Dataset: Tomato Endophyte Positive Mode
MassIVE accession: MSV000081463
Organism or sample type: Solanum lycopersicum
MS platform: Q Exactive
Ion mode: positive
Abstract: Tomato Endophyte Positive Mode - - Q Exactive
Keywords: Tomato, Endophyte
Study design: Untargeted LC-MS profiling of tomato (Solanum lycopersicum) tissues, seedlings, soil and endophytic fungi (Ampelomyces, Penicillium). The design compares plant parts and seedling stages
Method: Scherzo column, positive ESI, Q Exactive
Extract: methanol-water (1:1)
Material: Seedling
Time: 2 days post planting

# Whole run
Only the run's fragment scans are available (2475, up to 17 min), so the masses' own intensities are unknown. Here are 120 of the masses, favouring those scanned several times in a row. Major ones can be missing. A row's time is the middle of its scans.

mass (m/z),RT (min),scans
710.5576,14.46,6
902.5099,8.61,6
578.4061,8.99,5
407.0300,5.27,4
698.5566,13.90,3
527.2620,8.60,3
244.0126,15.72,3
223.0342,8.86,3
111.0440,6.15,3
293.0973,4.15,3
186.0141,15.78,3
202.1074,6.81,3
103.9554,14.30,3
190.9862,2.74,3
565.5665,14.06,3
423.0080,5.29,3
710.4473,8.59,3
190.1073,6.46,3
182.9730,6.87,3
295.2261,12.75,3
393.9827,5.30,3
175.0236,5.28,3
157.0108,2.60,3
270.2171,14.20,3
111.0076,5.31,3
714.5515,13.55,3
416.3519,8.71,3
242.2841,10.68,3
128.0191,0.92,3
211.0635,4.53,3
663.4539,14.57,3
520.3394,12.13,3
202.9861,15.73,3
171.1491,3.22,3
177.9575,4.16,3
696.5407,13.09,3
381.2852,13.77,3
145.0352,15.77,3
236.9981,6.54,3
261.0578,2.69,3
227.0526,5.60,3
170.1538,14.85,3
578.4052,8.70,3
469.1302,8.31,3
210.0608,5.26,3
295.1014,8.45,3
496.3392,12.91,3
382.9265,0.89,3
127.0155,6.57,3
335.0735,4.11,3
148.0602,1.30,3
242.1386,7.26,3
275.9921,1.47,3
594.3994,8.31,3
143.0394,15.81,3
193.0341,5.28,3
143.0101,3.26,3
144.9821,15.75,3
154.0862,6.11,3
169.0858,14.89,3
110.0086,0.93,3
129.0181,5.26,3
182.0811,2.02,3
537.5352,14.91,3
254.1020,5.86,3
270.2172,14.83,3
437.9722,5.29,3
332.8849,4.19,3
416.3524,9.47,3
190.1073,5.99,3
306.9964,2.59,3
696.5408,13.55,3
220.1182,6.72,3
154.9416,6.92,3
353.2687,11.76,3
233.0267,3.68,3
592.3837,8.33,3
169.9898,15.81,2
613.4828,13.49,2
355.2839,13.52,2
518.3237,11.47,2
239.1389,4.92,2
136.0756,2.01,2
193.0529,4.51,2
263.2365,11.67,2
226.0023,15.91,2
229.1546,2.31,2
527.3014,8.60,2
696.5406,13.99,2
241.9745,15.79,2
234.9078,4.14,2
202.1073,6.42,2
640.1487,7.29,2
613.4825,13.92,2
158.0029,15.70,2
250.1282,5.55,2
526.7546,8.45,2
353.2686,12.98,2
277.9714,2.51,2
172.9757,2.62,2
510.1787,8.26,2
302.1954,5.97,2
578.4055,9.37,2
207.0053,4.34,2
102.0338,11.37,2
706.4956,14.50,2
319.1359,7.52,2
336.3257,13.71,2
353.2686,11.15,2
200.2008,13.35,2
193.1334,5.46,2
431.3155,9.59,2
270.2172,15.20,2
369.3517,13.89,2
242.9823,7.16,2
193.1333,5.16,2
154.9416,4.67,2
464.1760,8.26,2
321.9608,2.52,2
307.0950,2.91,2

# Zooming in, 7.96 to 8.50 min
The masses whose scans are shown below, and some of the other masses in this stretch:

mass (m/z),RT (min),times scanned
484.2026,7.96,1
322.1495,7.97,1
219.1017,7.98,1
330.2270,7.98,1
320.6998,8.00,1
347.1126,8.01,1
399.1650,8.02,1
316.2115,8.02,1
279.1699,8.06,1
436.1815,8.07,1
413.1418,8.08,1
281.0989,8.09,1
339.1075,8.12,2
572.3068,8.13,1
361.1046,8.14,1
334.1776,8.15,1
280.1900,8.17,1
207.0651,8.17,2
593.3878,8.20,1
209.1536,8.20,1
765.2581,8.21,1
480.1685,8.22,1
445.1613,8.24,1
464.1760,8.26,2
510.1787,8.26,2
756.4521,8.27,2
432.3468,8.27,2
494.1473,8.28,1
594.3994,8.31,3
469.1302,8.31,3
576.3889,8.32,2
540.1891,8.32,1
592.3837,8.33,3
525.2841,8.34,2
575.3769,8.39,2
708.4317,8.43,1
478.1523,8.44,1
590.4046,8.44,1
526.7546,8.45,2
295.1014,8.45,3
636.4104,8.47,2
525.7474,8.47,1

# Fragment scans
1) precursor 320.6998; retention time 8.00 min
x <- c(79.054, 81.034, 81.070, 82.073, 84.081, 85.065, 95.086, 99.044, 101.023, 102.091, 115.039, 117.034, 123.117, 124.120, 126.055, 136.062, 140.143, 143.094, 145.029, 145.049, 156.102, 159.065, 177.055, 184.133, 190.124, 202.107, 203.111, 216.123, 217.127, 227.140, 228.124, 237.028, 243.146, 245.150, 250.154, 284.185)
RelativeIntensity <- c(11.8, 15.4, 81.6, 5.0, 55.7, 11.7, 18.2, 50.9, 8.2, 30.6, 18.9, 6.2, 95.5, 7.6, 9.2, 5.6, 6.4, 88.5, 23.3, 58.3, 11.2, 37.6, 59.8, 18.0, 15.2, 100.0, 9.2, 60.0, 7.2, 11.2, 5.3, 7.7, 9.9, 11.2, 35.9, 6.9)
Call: Small ions: 115.039 C5H7O3+, 102.091 C5H12NO+, 101.023 C4H5O3+, 99.044 C5H7O2+, 95.086 C7H11+, 85.065 C5H9O+, 84.081 C5H10N+, 81.070 C6H9+, 81.034 C5H5O+, 79.054 C6H7+.

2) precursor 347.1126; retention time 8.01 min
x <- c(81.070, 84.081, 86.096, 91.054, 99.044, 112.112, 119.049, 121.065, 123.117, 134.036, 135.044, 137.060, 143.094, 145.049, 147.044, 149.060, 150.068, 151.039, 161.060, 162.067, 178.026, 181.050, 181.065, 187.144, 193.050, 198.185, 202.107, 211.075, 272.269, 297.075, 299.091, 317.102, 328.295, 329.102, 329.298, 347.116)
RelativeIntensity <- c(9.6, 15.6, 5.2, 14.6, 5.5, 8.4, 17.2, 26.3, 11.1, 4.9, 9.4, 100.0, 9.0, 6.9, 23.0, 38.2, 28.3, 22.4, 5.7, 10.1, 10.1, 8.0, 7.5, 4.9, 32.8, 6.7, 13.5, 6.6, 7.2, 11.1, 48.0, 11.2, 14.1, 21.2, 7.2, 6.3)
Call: Neutral losses: H2O to 329.102, CH2O to 317.102. Small ions: 123.117 C9H15+, 121.065 C8H9O+, 112.112 C7H14N+, 99.044 C5H7O2+, 91.054 C7H7+, 86.096 C5H12N+, 84.081 C5H10N+, 81.070 C6H9+.

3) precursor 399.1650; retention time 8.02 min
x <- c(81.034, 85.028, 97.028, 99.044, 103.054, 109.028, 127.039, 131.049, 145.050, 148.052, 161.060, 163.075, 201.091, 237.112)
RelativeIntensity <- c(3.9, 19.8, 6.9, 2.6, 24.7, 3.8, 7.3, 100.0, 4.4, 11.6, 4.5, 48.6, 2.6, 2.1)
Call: [M+H-H2O]+ of C19H28O10; a weak lead is COc1cc(C=CCO)ccc1OC(CO)COC1OC(CO)C(O)C(O)C1O or something close to it.
Peaks: 163.075 C10H11O2+; 161.060 C10H9O2+; 148.052 C9H8O2+•; 145.050 C6H9O4+; 131.049 C9H7O+; 127.039 C6H7O3+; 103.054 C8H7+; 97.028 C5H5O2+; 85.028 C4H5O2+
Possible structures for C19H28O10 [M+H-H2O]+ (probability): COc1cc(C=CCO)ccc1OC(CO)COC1OC(CO)C(O)C(O)C1O: 0.14; COc1cc(C=CCOC(CO)COC2OC(CO)C(O)C(O)C2O)ccc1O: 0.04; other: 0.82

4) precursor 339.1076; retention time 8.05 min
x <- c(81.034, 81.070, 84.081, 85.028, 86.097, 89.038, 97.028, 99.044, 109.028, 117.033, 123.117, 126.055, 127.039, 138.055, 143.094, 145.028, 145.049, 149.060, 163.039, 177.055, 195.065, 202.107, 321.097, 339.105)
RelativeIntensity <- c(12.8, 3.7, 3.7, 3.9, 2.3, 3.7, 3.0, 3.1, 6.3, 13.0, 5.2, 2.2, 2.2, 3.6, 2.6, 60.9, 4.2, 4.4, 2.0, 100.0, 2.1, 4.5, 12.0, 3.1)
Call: [M+H-H2O]+ of C16H20O9; a weak lead is HY-N2723, COc1cc(C=CC(=O)OCC2OC(O)C(O)C(O)C2O)ccc1O or something close to it. Likely class: Cinnamic acids and derivatives.
Peaks: 339.105 C16H19O8+ (precursor); 321.097 C16H17O7+ loss of H2O; 177.055 C10H9O3+; 149.060 C9H9O2+; 145.049 C6H9O4+; 145.028 C9H5O2+; 123.117 C9H15+; 117.033 C8H5O+; 109.028 C6H5O2+; 81.034 C5H5O+
Possible structures for C16H20O9 [M+H-H2O]+ (probability): HY-N2723, COc1cc(C=CC(=O)OCC2OC(O)C(O)C(O)C2O)ccc1O: 0.17; Feruloyl Hexoside, COc1cc(C=CC(=O)OC2OC(CO)C(O)C(O)C2O)ccc1O: 0.14; other: 0.69

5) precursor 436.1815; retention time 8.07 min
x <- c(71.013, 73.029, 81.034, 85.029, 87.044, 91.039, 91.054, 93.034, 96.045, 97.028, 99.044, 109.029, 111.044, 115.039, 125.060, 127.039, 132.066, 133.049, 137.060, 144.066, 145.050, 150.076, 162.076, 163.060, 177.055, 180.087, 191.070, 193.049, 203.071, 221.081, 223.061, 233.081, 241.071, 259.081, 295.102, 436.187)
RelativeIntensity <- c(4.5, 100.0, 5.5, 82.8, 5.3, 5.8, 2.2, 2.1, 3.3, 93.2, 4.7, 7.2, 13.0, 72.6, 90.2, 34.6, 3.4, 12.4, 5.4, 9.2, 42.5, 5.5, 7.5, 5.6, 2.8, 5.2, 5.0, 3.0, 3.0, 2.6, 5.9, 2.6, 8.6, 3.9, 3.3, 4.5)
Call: [M+NH4]+ of C18H26O11; a weak lead is guaiacol-GX, COc1ccccc1OC1OC(COC2OCC(O)C(O)C2O)C(O)C(O)C1O or something close to it. Likely class: Organooxygen compounds.
Peaks: 241.071 C11H13O6+; 223.061 C11H11O5+; 191.070 C11H11O3+; 180.087 C6H14NO5+; 163.060 C6H11O5+; 162.076 C6H12NO4+; 150.076 C5H12NO4+; 145.050 C6H9O4+; 137.060 C8H9O2+; 133.049 C5H9O4+; 127.039 C6H7O3+; 125.060 C7H9O2+; 115.039 C5H7O3+; 111.044 C6H7O2+; 109.029 C6H5O2+; 99.044 C5H7O2+; 97.028 C5H5O2+; 91.039 C3H7O3+; 87.044 C4H7O2+; 85.029 C4H5O2+; 81.034 C5H5O+; 73.029 C3H5O2+; 71.013 C3H3O2+
Possible structures for C18H26O11 [M+NH4]+ (probability): guaiacol-GX, COc1ccccc1OC1OC(COC2OCC(O)C(O)C2O)C(O)C(O)C1O: 0.26; other: 0.74

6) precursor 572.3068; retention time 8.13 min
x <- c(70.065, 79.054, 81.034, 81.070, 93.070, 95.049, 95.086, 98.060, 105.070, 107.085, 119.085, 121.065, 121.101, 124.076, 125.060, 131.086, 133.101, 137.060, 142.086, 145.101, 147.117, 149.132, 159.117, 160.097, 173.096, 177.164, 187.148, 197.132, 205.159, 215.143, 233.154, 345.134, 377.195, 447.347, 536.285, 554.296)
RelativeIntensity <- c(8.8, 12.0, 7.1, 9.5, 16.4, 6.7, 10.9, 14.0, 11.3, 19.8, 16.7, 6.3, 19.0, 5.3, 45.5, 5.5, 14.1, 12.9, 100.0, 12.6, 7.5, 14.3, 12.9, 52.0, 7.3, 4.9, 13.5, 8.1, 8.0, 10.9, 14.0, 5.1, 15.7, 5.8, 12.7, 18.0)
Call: Best ion formula, uncertain: C28H46NO11+.
Peaks: 554.296 C28H44NO10+ loss of H2O; 536.285 C28H42NO9+ loss of 2 H2O; 377.195 C21H29O6+; 233.154 C15H21O2+; 215.143 C15H19O+; 205.159 C14H21O+; 197.132 C15H17+; 187.148 C14H19+; 177.164 C13H21+; 173.096 C12H13O+; 160.097 C7H14NO3+; 159.117 C12H15+; 149.132 C11H17+; 147.117 C11H15+; 145.101 C11H13+; 142.086 C7H12NO2+; 137.060 C8H9O2+; 133.101 C10H13+; 131.086 C10H11+; 125.060 C7H9O2+; 124.076 C7H10NO+; 121.101 C9H13+; 121.065 C8H9O+; 119.085 C9H11+; 107.085 C8H11+; 105.070 C8H9+; 98.060 C5H8NO+; 95.086 C7H11+; 95.049 C6H7O+; 93.070 C7H9+; 81.070 C6H9+; 81.034 C5H5O+; 79.054 C6H7+; 70.065 C4H8N+

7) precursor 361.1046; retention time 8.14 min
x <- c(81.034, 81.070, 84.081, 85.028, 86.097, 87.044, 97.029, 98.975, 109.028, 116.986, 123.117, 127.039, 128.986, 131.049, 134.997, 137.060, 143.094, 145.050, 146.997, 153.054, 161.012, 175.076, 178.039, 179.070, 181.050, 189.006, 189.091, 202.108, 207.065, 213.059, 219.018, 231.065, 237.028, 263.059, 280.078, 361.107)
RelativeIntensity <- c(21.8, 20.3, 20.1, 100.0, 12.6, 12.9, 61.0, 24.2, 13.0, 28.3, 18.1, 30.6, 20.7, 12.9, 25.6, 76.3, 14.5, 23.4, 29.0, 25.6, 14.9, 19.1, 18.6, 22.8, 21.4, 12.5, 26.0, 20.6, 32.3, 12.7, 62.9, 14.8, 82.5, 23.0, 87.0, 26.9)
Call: Small ions: 127.039 C6H7O3+, 123.117 C9H15+, 109.028 C6H5O2+, 97.029 C5H5O2+, 87.044 C4H7O2+, 86.097 C5H12N+, 85.028 C4H5O2+, 84.081 C5H10N+, 81.070 C6H9+, 81.034 C5H5O+.

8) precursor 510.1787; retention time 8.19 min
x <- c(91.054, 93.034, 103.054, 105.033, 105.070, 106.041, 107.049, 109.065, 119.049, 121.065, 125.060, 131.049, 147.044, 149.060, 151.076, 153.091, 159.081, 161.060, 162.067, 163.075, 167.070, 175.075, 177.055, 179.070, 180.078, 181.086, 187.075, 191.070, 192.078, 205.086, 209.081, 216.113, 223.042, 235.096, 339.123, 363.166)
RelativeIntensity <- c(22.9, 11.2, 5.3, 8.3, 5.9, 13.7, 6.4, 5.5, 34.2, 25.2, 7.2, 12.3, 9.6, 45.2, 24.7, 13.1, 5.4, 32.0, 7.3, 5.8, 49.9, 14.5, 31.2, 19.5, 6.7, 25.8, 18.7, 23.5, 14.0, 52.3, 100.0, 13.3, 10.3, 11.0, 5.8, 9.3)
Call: Best ion formula, uncertain: C24H32NO9S+.
Peaks: 363.166 C16H27O9+; 339.123 C20H19O5+; 235.096 C13H15O4+; 223.042 C11H11O3S+; 209.081 C11H13O4+; 205.086 C12H13O3+; 192.078 C11H12O3+•; 191.070 C11H11O3+; 187.075 C12H11O2+; 181.086 C10H13O3+; 179.070 C10H11O3+; 177.055 C10H9O3+; 175.075 C11H11O2+; 167.070 C9H11O3+; 163.075 C10H11O2+; 161.060 C10H9O2+; 159.081 C11H11O+; 153.091 C9H13O2+; 151.076 C9H11O2+; 149.060 C9H9O2+; 147.044 C9H7O2+; 131.049 C9H7O+; 125.060 C7H9O2+; 121.065 C8H9O+; 119.049 C8H7O+; 109.065 C7H9O+; 107.049 C7H7O+; 106.041 C7H6O+•; 105.070 C8H9+; 105.033 C7H5O+; 103.054 C8H7+; 93.034 C6H5O+; 91.054 C7H7+

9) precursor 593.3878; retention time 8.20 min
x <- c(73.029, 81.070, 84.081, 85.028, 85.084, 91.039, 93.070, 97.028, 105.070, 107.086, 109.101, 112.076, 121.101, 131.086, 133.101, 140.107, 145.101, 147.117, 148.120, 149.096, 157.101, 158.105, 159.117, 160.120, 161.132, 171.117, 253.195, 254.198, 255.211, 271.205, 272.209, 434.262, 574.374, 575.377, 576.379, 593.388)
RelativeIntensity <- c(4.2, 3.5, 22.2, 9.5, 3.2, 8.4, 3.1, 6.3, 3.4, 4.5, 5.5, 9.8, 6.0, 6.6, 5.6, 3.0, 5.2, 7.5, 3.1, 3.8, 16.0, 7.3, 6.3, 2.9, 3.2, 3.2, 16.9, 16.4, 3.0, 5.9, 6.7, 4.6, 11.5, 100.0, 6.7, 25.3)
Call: The ion is C33H54NO8+. The selected precursor is its M+1 isotope peak.

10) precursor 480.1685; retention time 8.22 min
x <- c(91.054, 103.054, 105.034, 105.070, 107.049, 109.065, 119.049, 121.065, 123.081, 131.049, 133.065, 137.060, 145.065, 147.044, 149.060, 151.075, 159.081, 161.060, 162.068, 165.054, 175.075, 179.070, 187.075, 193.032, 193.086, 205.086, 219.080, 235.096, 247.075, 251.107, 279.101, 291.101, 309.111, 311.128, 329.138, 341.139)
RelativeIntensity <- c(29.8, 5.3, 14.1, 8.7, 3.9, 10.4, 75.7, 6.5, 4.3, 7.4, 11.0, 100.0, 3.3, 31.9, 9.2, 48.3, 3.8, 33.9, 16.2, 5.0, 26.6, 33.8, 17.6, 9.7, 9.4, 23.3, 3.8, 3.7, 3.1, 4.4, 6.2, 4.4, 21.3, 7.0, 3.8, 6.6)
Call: Best ion formula, uncertain: C23H30NO8S+.
Peaks: 341.139 C20H21O5+; 311.128 C19H19O4+; 309.111 C19H17O4+; 279.101 C18H15O3+; 251.107 C17H15O2+; 205.086 C12H13O3+; 193.086 C11H13O3+; 193.032 C10H9O2S+; 187.075 C12H11O2+; 179.070 C10H11O3+; 175.075 C11H11O2+; 165.054 C9H9O3+; 162.068 C10H10O2+•; 161.060 C10H9O2+; 151.075 C9H11O2+; 149.060 C9H9O2+; 147.044 C9H7O2+; 137.060 C8H9O2+; 133.065 C9H9O+; 131.049 C9H7O+; 123.081 C8H11O+; 121.065 C8H9O+; 119.049 C8H7O+; 109.065 C7H9O+; 105.070 C8H9+; 105.034 C7H5O+; 103.054 C8H7+; 91.054 C7H7+

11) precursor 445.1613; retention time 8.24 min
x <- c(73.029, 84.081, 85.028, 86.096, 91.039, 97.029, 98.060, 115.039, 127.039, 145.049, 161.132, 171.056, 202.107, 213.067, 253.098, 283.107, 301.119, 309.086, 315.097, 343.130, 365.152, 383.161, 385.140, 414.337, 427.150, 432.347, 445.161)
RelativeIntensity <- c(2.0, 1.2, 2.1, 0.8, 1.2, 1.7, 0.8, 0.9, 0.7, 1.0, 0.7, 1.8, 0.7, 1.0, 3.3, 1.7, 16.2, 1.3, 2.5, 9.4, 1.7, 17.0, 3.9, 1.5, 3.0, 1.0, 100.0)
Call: Reads as metal adduct ion.

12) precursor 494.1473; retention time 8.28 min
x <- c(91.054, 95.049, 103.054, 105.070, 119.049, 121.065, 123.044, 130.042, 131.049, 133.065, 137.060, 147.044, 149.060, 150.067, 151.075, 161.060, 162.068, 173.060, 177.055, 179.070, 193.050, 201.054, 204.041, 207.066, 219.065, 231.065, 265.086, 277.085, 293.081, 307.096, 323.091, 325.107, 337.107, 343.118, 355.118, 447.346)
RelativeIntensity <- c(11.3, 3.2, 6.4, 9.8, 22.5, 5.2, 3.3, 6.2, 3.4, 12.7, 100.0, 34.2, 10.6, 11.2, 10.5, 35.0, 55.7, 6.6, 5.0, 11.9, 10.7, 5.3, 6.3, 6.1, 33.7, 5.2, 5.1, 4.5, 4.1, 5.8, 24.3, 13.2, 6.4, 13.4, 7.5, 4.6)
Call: Best ion formula, uncertain: C23H28NO9S+.
Peaks: 355.118 C20H19O6+; 343.118 C19H19O6+; 337.107 C20H17O5+; 325.107 C19H17O5+; 323.091 C19H15O5+; 307.096 C19H15O4+; 293.081 C18H13O4+; 277.085 C18H13O3+; 265.086 C17H13O3+; 231.065 C13H11O4+; 219.065 C12H11O4+; 207.066 C11H11O4+; 201.054 C12H9O3+; 193.050 C10H9O4+; 179.070 C10H11O3+; 177.055 C10H9O3+; 173.060 C11H9O2+; 162.068 C10H10O2+•; 161.060 C10H9O2+; 151.075 C9H11O2+; 150.067 C9H10O2+•; 149.060 C9H9O2+; 147.044 C9H7O2+; 137.060 C8H9O2+; 133.065 C9H9O+; 121.065 C8H9O+; 119.049 C8H7O+; 105.070 C8H9+; 103.054 C8H7+; 91.054 C7H7+

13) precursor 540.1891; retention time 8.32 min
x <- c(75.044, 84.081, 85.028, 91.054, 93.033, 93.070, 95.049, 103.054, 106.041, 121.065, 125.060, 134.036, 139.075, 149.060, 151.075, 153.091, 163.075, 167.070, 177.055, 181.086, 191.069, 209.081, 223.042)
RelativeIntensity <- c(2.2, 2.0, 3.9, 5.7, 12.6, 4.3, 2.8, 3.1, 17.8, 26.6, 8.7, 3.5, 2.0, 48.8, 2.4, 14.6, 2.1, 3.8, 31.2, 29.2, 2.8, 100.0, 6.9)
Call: Formula candidates: C21H34NO15+, score 0.17. Small ions: 125.060 C7H9O2+, 121.065 C8H9O+, 93.033 C6H5O+, 91.054 C7H7+.

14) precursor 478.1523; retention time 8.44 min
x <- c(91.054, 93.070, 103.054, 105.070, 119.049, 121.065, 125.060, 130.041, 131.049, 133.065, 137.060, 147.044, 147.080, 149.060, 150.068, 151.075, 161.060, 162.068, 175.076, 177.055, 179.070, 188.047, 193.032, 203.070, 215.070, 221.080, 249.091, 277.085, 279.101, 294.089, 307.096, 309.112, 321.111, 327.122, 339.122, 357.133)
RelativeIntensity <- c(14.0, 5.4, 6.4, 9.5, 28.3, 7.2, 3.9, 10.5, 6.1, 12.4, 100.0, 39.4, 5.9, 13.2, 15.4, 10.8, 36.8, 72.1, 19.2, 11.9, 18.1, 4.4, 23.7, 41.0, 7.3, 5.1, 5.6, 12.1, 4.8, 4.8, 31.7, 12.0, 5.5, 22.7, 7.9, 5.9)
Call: Likely calcium adduct ion: CaC17H32N3O8S+.

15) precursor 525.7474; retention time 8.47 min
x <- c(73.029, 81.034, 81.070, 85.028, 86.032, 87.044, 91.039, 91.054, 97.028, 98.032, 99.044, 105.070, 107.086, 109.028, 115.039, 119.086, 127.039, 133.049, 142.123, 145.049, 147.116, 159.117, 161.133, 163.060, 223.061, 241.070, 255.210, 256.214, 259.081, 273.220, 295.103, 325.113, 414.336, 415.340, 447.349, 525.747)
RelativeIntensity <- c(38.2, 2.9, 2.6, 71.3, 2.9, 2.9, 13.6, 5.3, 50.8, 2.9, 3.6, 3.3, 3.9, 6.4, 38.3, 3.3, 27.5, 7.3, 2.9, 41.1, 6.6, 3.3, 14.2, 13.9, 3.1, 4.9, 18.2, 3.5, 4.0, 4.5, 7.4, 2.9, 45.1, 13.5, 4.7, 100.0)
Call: Small ions: 161.133 C12H17+, 147.116 C11H15+, 115.039 C5H7O3+, 107.086 C8H11+, 99.044 C5H7O2+, 97.028 C5H5O2+, 91.054 C7H7+, 91.039 C3H7O3+, 85.028 C4H5O2+, 73.029 C3H5O2+.

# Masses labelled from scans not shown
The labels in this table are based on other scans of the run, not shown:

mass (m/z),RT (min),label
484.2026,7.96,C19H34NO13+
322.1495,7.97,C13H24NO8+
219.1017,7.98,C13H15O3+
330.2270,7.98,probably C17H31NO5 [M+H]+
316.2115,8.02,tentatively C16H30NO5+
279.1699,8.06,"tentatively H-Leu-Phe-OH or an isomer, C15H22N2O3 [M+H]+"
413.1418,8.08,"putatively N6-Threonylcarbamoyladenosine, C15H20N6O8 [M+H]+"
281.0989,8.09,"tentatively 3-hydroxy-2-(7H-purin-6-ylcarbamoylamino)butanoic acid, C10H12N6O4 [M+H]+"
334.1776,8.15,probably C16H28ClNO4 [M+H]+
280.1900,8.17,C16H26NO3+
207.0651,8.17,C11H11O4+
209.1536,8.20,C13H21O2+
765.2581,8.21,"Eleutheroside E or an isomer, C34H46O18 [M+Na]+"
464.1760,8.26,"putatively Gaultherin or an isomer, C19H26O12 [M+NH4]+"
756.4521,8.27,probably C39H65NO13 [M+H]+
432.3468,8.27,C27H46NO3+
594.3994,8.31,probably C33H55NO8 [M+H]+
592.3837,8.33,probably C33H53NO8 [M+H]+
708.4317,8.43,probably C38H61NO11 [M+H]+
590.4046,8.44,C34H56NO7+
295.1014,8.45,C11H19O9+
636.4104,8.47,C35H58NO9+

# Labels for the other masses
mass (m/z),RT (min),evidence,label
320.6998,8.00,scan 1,not assigned
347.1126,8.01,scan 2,not assigned
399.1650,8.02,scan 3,"tentatively COc1cc(C=CCO)ccc1OC(CO)COC1OC(CO)C(O)C(O)C1O or an isomer, C19H28O10 [M+H-H2O]+"
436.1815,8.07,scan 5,"tentatively guaiacol-GX or an isomer, C18H26O11 [M+NH4]+"
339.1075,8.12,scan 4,"tentatively HY-N2723 or an isomer, C16H20O9 [M+H-H2O]+"
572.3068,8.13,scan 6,tentatively C28H46NO11+
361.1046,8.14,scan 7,not assigned
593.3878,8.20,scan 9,perhaps an isotope peak of C33H54NO8+
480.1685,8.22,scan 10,tentatively C23H30NO8S+
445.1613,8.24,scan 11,probably a metal adduct ion
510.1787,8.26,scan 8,tentatively C24H32NO9S+
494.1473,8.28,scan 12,tentatively C23H28NO9S+
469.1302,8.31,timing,probably [M+Na]+ of the molecule that gives 464.1760 (putatively Gaultherin or an isomer)
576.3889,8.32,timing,probably [M+H-H2O]+ of the molecule that gives 594.3994 (C33H55NO8)
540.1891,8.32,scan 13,not assigned
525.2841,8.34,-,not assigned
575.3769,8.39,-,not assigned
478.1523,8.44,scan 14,probably a calcium adduct ion
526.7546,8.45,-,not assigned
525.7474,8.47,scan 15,not assigned

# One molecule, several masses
- At 8.26 min, 2 masses probably come from one molecule, putatively Gaultherin or an isomer (C19H26O12): 464.1760 [M+NH4]+ and 469.1302 [M+Na]+.
- At 8.31 min, 2 masses probably come from one molecule, C33H55NO8: 594.3994 [M+H]+ and 576.3889 [M+H-H2O]+.